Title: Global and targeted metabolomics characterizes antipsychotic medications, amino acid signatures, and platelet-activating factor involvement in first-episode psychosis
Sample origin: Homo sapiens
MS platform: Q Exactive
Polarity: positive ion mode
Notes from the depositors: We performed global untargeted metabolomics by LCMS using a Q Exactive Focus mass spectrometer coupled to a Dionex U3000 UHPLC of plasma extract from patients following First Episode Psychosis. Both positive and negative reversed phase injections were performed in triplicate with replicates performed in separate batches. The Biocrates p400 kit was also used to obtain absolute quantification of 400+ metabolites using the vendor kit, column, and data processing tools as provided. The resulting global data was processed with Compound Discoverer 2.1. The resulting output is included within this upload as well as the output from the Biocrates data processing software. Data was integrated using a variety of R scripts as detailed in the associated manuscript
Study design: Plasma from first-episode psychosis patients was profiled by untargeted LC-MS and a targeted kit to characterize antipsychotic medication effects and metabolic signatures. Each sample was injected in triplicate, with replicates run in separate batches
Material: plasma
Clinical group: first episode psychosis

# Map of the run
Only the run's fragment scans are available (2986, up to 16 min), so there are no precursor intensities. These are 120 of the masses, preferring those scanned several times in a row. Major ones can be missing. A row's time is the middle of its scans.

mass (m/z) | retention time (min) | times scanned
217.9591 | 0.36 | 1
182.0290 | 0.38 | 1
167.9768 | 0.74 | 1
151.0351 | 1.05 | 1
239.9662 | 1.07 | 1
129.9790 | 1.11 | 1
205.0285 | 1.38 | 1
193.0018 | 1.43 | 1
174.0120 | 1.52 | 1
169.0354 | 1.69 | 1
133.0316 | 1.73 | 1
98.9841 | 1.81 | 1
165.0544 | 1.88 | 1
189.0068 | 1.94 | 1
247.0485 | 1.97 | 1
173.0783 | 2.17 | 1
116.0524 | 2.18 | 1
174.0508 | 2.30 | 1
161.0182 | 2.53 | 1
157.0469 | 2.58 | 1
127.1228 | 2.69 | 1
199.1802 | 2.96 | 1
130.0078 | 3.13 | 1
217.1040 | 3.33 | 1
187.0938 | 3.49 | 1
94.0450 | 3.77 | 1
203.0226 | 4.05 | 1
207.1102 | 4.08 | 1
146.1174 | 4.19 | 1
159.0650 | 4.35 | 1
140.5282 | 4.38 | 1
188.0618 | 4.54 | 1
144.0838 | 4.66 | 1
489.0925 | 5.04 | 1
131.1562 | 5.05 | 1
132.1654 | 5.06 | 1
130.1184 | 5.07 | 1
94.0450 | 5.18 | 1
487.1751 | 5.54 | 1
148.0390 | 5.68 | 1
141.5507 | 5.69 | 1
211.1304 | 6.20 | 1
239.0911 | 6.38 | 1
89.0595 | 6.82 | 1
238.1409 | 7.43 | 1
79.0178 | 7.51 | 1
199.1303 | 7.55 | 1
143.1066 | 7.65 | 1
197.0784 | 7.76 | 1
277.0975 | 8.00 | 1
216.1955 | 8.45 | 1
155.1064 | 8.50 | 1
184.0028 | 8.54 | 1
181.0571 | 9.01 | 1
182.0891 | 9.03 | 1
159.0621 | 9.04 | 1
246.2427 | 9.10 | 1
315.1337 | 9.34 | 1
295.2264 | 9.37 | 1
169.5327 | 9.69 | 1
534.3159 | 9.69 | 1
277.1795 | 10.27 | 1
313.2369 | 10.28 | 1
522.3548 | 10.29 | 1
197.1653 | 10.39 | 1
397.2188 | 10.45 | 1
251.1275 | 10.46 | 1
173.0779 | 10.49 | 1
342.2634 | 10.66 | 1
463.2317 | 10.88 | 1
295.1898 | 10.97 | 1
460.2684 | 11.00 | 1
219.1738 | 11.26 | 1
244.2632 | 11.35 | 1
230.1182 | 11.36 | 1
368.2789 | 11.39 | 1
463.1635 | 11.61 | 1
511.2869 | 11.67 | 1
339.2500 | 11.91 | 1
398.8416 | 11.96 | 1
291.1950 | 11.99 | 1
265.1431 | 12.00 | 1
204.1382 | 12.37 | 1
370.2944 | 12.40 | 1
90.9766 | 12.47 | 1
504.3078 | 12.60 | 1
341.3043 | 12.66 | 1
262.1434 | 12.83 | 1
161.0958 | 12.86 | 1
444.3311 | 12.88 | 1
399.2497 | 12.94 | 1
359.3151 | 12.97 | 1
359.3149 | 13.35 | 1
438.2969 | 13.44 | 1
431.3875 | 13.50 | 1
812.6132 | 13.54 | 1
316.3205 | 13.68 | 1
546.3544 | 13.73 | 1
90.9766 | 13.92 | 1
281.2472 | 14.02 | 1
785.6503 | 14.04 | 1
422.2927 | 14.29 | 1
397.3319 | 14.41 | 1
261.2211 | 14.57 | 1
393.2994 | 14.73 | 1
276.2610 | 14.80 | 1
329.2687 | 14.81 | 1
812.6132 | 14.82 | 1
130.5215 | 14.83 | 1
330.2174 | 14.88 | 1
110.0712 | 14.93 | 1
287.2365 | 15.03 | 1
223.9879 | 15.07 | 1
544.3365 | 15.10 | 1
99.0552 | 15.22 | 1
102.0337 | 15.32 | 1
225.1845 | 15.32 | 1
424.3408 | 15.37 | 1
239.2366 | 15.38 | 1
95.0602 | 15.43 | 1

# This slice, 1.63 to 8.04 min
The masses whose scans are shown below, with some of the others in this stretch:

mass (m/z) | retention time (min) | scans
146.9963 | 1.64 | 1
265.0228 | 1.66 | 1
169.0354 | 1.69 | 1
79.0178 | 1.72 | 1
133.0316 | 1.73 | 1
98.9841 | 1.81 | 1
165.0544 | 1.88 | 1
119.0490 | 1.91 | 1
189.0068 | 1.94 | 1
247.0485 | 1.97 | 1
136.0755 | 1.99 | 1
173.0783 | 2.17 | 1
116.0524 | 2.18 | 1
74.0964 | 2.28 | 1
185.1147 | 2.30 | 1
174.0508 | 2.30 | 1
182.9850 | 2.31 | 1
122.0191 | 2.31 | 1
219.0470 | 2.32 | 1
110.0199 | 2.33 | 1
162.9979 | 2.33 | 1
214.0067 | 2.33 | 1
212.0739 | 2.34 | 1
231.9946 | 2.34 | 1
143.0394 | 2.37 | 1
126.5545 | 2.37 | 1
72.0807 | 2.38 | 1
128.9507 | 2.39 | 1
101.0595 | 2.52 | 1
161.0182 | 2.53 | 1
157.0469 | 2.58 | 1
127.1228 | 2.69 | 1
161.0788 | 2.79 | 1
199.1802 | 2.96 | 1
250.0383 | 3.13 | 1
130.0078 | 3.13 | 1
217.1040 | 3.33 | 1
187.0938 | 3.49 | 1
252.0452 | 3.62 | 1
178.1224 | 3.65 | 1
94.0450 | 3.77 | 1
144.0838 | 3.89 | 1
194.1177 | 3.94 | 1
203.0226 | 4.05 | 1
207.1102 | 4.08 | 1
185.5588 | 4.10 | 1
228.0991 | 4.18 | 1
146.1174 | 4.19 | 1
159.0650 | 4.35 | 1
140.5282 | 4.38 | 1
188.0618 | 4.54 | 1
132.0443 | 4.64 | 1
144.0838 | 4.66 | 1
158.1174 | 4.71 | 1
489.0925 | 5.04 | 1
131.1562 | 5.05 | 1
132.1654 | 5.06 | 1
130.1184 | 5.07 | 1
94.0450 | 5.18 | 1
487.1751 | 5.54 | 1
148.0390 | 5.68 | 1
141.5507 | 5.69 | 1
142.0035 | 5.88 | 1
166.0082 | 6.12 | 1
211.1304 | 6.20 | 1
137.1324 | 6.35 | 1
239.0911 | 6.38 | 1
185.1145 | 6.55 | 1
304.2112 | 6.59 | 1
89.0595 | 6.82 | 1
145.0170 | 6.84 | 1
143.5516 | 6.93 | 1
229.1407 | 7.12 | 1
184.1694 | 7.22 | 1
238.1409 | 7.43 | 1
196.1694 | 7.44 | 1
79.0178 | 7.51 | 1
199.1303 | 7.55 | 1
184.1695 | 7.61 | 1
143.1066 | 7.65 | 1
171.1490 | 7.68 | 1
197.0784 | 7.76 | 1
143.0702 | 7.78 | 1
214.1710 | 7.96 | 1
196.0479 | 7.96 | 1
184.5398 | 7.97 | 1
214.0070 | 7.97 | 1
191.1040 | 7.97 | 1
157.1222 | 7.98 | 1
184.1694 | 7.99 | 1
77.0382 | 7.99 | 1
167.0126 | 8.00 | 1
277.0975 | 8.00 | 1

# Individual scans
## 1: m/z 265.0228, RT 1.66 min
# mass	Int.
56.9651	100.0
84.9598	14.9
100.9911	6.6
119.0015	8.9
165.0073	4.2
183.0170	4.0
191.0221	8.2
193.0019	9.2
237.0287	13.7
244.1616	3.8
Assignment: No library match. No formula scored well. Mass differences fit CO to 237.0287, C6H12O6 to 84.9598.

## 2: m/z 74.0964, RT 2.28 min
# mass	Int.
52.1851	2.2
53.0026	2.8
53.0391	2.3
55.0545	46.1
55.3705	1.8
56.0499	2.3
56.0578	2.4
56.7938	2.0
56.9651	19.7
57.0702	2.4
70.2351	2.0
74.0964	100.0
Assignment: Ion formula probably C4H12N+.

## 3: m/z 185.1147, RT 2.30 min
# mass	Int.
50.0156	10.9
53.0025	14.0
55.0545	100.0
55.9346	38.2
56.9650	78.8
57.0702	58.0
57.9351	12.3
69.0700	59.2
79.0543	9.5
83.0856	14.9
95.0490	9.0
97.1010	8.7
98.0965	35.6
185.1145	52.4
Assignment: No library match. No formula scored well. By mass alone: 57.0702 C4H9+.

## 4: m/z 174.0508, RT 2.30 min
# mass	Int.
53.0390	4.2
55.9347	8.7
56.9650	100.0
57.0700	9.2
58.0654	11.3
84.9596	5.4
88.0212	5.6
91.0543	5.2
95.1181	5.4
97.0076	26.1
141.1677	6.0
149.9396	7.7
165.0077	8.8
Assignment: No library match. No formula scored well. By mass alone: 91.0543 C7H7+.

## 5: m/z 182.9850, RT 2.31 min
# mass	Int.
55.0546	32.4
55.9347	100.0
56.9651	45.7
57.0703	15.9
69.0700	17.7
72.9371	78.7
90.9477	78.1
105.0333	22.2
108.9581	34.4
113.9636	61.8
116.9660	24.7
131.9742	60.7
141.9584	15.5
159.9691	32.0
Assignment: Likely inorganic or metal-containing ion.

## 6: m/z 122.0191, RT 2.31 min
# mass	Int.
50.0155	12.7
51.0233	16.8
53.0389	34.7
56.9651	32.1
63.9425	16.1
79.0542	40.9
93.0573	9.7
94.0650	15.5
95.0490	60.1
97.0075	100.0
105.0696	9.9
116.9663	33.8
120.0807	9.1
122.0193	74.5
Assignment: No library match. No formula scored well. By mass alone: 51.0233 C4H3+.

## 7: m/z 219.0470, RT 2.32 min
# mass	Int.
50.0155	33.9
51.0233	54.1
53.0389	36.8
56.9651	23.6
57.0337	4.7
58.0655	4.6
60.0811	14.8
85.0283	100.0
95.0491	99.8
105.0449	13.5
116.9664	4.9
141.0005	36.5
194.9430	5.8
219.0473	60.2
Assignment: Ion formula C12H11O2S+; adduct and structure open. Class: Benzene and substituted derivatives. A better scan would help confirm this.
Peaks: 50.0155 = C4H2+• | 51.0233 = C4H3+ | 53.0389 = C4H5+ | 57.0337 = C3H5O+ | 85.0283 = C4H5O2+ | 95.0491 = C6H7O+ | 141.0005 = C6H5O2S+ (C6H6 lost) | 219.0473 = C12H11O2S+ (precursor)

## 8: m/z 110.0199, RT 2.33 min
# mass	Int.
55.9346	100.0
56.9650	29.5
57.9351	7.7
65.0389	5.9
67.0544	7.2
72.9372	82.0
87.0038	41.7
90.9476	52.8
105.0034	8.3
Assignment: Likely inorganic or metal-containing ion.

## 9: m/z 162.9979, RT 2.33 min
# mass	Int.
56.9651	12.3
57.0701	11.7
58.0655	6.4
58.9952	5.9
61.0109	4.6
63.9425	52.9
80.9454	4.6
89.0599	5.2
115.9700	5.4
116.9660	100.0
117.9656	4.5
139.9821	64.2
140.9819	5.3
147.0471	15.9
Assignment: Likely inorganic or metal-containing ion.

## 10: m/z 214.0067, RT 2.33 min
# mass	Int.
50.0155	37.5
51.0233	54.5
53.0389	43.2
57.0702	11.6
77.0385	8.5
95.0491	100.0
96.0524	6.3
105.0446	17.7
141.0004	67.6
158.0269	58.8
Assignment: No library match. No formula scored well.

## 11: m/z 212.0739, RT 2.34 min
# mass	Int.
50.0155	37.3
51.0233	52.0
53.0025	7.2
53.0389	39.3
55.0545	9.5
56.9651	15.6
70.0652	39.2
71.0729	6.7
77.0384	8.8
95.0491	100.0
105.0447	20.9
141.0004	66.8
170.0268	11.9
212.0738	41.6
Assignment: Ion formula probably C10H14NO2S+.
Ranked candidates for C10H13NO2S [M+H]+: 0.44 1-(benzenesulfonyl)pyrrolidine, O=S(=O)(c1ccccc1)N1CCCC1 | 0.56 not listed
Peaks: 50.0155 = C4H2+• | 51.0233 = C4H3+ | 53.0025 = C3HO+ | 53.0389 = C4H5+ | 55.0545 = C4H7+ | 70.0652 = C4H8N+ | 77.0384 = C6H5+ | 95.0491 = C6H7O+ | 141.0004 = C6H5O2S+ (C4H9N lost) | 170.0268 = C7H8NO2S+ (C3H6 lost) | 212.0738 = C10H14NO2S+ (precursor)

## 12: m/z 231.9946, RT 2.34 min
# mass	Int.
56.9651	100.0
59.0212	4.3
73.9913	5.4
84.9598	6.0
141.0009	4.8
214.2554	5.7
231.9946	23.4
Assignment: Reads as calcium adduct ion (CaC12H4N2O+).

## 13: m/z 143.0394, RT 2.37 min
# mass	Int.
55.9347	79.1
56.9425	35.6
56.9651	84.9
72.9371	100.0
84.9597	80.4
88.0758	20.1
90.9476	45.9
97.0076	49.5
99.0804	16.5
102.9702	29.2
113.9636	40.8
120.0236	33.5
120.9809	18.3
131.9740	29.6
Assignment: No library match. No formula scored well.

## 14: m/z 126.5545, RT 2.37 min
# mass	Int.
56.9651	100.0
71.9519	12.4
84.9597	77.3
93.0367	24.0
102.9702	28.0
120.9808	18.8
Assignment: Likely inorganic or metal-containing ion.

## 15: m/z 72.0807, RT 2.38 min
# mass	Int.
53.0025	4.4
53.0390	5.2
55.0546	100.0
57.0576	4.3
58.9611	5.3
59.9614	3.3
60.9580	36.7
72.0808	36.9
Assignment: Ion formula C4H10N+; adduct and structure open.
Peaks: 55.0546 = C4H7+ (NH3 lost) | 72.0808 = C4H10N+ (precursor)

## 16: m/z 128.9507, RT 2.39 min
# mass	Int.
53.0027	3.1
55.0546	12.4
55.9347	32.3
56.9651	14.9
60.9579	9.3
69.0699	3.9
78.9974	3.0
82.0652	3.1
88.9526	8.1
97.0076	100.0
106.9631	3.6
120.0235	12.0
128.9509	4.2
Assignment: Reads as iron adduct ion (FeC2H3NO2+).

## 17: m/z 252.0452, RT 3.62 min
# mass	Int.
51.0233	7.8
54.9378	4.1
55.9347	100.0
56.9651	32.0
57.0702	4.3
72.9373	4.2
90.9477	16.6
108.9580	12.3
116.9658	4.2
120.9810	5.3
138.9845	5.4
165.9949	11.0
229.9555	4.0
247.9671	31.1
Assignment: Likely inorganic or metal-containing ion.

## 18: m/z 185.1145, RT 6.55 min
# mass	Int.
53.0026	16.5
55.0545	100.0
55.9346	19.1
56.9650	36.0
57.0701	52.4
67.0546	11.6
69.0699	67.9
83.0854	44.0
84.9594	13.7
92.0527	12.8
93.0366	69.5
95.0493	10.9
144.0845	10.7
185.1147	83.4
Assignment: Ion formula probably C8H18NaO3+. A better scan would help confirm this.
Peaks: 55.0545 = C4H7+ | 57.0701 = C4H9+ | 67.0546 = C5H7+ | 69.0699 = C5H9+ | 83.0854 = C6H11+ | 185.1147 = C8H18NaO3+ (precursor)

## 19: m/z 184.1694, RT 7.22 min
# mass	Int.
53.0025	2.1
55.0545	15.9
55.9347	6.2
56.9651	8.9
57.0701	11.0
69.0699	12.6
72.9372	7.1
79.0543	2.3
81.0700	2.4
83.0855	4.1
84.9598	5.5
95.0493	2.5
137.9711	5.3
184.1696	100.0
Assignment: Ion formula C11H22NO+; adduct and structure open.
Peaks: 53.0025 = C3HO+ | 55.0545 = C4H7+ | 57.0701 = C4H9+ | 69.0699 = C5H9+ | 79.0543 = C6H7+ | 81.0700 = C6H9+ | 83.0855 = C6H11+ | 95.0493 = C6H7O+ | 184.1696 = C11H22NO+ (precursor)

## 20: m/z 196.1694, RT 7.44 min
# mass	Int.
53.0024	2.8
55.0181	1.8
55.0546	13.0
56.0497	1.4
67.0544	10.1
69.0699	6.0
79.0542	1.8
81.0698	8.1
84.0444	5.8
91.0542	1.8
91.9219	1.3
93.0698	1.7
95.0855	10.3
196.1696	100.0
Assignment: Likely formula C12H21NO ([M+H]+, ion C12H22NO+).
Ranked candidates for C12H21NO [M+H]+: 0.16 5-[(E)-oct-1-enyl]pyrrolidin-2-one, CCCCCCC=CC1CCC(=O)N1 | 0.84 not listed
Peaks: 53.0024 = C3HO+ | 55.0181 = C3H3O+ | 55.0546 = C4H7+ | 56.0497 = C3H6N+ | 67.0544 = C5H7+ | 69.0699 = C5H9+ | 79.0542 = C6H7+ | 81.0698 = C6H9+ | 84.0444 = C4H6NO+ | 91.0542 = C7H7+ | 93.0698 = C7H9+ | 95.0855 = C7H11+ | 196.1696 = C12H22NO+ (precursor)

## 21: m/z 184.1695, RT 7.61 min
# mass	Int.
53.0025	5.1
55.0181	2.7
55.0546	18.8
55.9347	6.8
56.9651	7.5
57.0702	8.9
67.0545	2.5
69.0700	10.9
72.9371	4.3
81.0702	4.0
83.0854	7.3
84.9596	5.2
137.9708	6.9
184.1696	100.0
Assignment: Ion formula C11H22NO+; adduct and structure open.
Peaks: 53.0025 = C3HO+ | 55.0181 = C3H3O+ | 55.0546 = C4H7+ | 57.0702 = C4H9+ | 67.0545 = C5H7+ | 69.0700 = C5H9+ | 81.0702 = C6H9+ | 83.0854 = C6H11+ | 184.1696 = C11H22NO+ (precursor)

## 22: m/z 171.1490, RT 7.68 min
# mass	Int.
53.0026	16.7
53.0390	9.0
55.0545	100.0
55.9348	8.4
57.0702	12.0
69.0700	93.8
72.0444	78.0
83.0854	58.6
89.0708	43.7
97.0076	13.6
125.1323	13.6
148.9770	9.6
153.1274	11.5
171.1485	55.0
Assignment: Likely formula C9H18N2O ([M+H]+, ion C9H19N2O+).
Ranked candidates for C9H18N2O [M+H]+: 0.30 3-Cyclohexyl-1,1-dimethylurea, CN(C)C(=O)NC1CCCCC1 | 0.03 N,N,4,4,6-pentamethyl-5,6-dihydro-1,3-oxazin-2-amine, CC1CC(C)(C)N=C(N(C)C)O1 | 0.67 not listed
Peaks: 53.0026 = C3HO+ | 53.0390 = C4H5+ | 55.0545 = C4H7+ | 57.0702 = C4H9+ | 69.0700 = C5H9+ | 72.0444 = C3H6NO+ (C6H13N lost) | 83.0854 = C6H11+ (C3H8N2O lost) | 89.0708 = C3H9N2O+ (C6H10 lost) | 171.1485 = C9H19N2O+ (precursor)

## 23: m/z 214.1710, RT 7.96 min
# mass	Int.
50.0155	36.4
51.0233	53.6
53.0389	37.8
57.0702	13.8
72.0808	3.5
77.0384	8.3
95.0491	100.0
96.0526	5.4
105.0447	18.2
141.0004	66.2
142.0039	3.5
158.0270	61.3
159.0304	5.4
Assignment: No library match. No formula scored well.

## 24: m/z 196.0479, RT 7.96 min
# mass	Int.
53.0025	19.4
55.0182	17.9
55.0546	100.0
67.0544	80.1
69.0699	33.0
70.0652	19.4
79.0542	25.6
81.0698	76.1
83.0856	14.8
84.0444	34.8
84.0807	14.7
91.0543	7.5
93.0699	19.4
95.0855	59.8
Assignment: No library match. No formula scored well. By mass alone: 91.0543 C7H7+, 84.0444 C4H6NO+, 55.0182 C3H3O+.

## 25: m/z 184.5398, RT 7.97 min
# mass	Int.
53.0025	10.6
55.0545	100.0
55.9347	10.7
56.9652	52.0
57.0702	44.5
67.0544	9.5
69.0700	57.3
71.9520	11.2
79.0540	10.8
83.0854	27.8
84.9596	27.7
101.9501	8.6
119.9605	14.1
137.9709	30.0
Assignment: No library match. No formula scored well.

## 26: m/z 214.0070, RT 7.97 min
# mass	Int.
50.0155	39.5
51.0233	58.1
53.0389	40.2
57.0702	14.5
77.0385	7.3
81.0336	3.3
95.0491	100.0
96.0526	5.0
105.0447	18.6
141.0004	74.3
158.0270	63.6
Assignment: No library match. No formula scored well.

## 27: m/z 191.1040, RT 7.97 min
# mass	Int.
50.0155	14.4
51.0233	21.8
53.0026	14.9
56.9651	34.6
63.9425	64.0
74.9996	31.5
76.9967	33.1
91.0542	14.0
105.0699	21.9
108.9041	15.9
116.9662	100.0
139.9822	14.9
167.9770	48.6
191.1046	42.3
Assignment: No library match. No formula scored well. By mass alone: 51.0233 C4H3+.

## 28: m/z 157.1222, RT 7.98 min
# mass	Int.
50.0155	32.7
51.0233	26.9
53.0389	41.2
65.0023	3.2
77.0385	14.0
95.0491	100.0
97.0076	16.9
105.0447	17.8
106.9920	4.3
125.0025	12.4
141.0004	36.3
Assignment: Likely formula C9H16O2 ([M+H]+, ion C9H17O2+).
Peaks: 50.0155 = C4H2+• | 51.0233 = C4H3+ | 53.0389 = C4H5+ | 77.0385 = C6H5+ | 95.0491 = C6H7O+

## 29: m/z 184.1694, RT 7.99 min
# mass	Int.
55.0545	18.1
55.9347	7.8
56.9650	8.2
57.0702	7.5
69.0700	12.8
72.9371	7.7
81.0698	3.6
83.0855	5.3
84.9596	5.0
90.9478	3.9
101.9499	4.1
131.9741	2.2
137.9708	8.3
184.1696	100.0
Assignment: Likely formula C11H21NO ([M+H]+, ion C11H22NO+).
Ranked candidates: 0.12 azacyclododecan-2-one, O=C1CCCCCCCCCCN1 as [M+H]+ | 0.04 11-aminoundecanoicacid, NCCCCCCCCCCC(=O)O as [M+H-H2O]+ | 0.84 not listed
Peaks: 55.0545 = C4H7+ | 57.0702 = C4H9+ | 69.0700 = C5H9+ | 81.0698 = C6H9+ | 83.0855 = C6H11+ | 184.1696 = C11H22NO+ (precursor)

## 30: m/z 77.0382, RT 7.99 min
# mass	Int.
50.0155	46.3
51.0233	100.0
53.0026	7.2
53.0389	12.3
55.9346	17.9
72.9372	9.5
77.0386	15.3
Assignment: Ion formula probably C6H5+.
Ranked candidates for C6H6O [M+H-H2O]+: 0.40 Phenol, Oc1ccccc1 | 0.60 not listed
Peaks: 50.0155 = C4H2+• | 51.0233 = C4H3+ (C2H2 lost) | 77.0386 = C6H5+ (precursor)

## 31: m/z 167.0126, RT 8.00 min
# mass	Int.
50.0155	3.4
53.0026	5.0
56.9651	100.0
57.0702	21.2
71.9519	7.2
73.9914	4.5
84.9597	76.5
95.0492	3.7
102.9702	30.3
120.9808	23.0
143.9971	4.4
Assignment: Likely inorganic or metal-containing ion.

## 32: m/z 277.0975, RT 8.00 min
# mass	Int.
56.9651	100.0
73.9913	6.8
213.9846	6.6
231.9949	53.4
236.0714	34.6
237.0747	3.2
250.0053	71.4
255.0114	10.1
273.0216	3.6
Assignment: Reads as calcium adduct ion (CaC14H18N2Na+).

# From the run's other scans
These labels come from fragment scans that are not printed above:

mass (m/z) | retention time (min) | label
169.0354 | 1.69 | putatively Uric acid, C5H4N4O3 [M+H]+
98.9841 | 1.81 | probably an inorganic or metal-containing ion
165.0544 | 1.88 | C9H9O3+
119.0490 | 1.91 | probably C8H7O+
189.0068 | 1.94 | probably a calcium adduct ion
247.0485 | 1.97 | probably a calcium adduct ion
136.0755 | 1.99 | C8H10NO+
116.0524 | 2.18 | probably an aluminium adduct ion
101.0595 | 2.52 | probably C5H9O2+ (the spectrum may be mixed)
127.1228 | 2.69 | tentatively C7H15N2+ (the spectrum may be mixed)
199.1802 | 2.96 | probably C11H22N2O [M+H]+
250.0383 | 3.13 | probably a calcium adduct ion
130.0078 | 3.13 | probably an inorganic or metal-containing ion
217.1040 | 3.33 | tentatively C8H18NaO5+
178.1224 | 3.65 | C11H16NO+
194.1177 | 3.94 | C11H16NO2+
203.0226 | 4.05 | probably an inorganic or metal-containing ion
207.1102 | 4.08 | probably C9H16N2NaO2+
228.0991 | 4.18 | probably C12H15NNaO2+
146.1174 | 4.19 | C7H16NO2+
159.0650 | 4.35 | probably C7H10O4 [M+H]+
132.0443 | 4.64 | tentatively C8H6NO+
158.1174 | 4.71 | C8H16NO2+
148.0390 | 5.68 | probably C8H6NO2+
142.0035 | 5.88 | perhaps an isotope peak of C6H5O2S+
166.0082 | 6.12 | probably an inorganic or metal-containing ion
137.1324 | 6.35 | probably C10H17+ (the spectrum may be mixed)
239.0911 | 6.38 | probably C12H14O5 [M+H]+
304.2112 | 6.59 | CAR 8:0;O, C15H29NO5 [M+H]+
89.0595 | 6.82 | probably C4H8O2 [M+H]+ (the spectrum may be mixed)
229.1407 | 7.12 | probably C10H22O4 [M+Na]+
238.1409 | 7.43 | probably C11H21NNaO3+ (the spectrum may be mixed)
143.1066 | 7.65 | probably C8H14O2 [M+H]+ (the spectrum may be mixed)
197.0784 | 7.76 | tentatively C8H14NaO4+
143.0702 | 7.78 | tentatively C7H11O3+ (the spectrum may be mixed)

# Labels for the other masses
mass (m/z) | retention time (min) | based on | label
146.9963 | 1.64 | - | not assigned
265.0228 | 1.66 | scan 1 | not assigned
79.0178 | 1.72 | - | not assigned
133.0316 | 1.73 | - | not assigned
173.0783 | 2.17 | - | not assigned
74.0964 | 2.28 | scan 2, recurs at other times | tentatively C4H12N+ (perhaps background, or a peak's tail)
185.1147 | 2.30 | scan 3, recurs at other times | not assigned (perhaps background, or a peak's tail)
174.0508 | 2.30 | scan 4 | not assigned
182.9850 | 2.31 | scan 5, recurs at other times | probably an inorganic or metal-containing ion (perhaps background, or a peak's tail)
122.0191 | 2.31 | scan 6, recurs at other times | not assigned (perhaps background, or a peak's tail)
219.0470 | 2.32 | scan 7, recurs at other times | probably C12H11O2S+ (perhaps background, or a peak's tail)
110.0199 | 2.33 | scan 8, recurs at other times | probably an inorganic or metal-containing ion (perhaps background, or a peak's tail)
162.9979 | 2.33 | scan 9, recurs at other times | probably an inorganic or metal-containing ion (perhaps background, or a peak's tail)
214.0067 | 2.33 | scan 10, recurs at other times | not assigned (perhaps background, or a peak's tail)
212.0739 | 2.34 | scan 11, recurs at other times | tentatively C10H14NO2S+ (perhaps background, or a peak's tail)
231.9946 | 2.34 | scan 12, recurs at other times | probably a calcium adduct ion (perhaps background, or a peak's tail)
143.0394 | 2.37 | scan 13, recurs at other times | not assigned (perhaps background, or a peak's tail)
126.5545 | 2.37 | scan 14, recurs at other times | probably an inorganic or metal-containing ion (perhaps background, or a peak's tail)
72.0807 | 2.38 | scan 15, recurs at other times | C4H10N+ (perhaps background, or a peak's tail)
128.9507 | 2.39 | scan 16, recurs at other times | probably an iron adduct ion (perhaps background, or a peak's tail)
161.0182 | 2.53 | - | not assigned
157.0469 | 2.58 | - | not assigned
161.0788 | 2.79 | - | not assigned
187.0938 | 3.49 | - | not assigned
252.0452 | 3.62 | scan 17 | probably an inorganic or metal-containing ion
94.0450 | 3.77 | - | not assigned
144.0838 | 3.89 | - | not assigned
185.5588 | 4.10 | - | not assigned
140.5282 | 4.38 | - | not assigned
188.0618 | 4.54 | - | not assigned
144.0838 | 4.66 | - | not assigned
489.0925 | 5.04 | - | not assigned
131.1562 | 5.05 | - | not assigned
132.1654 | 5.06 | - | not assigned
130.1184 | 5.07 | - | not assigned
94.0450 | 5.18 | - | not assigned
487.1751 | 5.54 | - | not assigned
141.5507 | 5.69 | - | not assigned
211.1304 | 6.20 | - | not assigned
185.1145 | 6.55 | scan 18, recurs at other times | tentatively C8H18NaO3+ (perhaps background, or a peak's tail)
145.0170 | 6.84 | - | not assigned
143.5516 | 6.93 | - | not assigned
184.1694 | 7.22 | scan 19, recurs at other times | C11H22NO+ (perhaps background, or a peak's tail)
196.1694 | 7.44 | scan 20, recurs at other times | probably C12H21NO [M+H]+ (perhaps background, or a peak's tail)
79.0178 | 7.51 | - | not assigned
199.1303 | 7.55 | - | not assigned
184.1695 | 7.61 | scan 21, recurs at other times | C11H22NO+ (perhaps background, or a peak's tail)
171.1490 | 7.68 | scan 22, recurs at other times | probably C9H18N2O [M+H]+ (perhaps background, or a peak's tail)
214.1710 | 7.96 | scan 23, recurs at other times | not assigned (perhaps background, or a peak's tail)
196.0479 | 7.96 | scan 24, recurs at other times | not assigned (perhaps background, or a peak's tail)
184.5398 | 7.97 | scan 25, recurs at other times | not assigned (perhaps background, or a peak's tail)
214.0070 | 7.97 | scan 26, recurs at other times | not assigned (perhaps background, or a peak's tail)
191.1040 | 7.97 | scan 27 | not assigned
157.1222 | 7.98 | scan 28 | probably C9H16O2 [M+H]+
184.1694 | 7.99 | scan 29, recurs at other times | probably C11H21NO [M+H]+ (perhaps background, or a peak's tail)
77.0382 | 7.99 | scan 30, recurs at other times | tentatively C6H5+ (perhaps background, or a peak's tail)
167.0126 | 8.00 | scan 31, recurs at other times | probably an inorganic or metal-containing ion (perhaps background, or a peak's tail)
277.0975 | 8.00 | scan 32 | probably a calcium adduct ion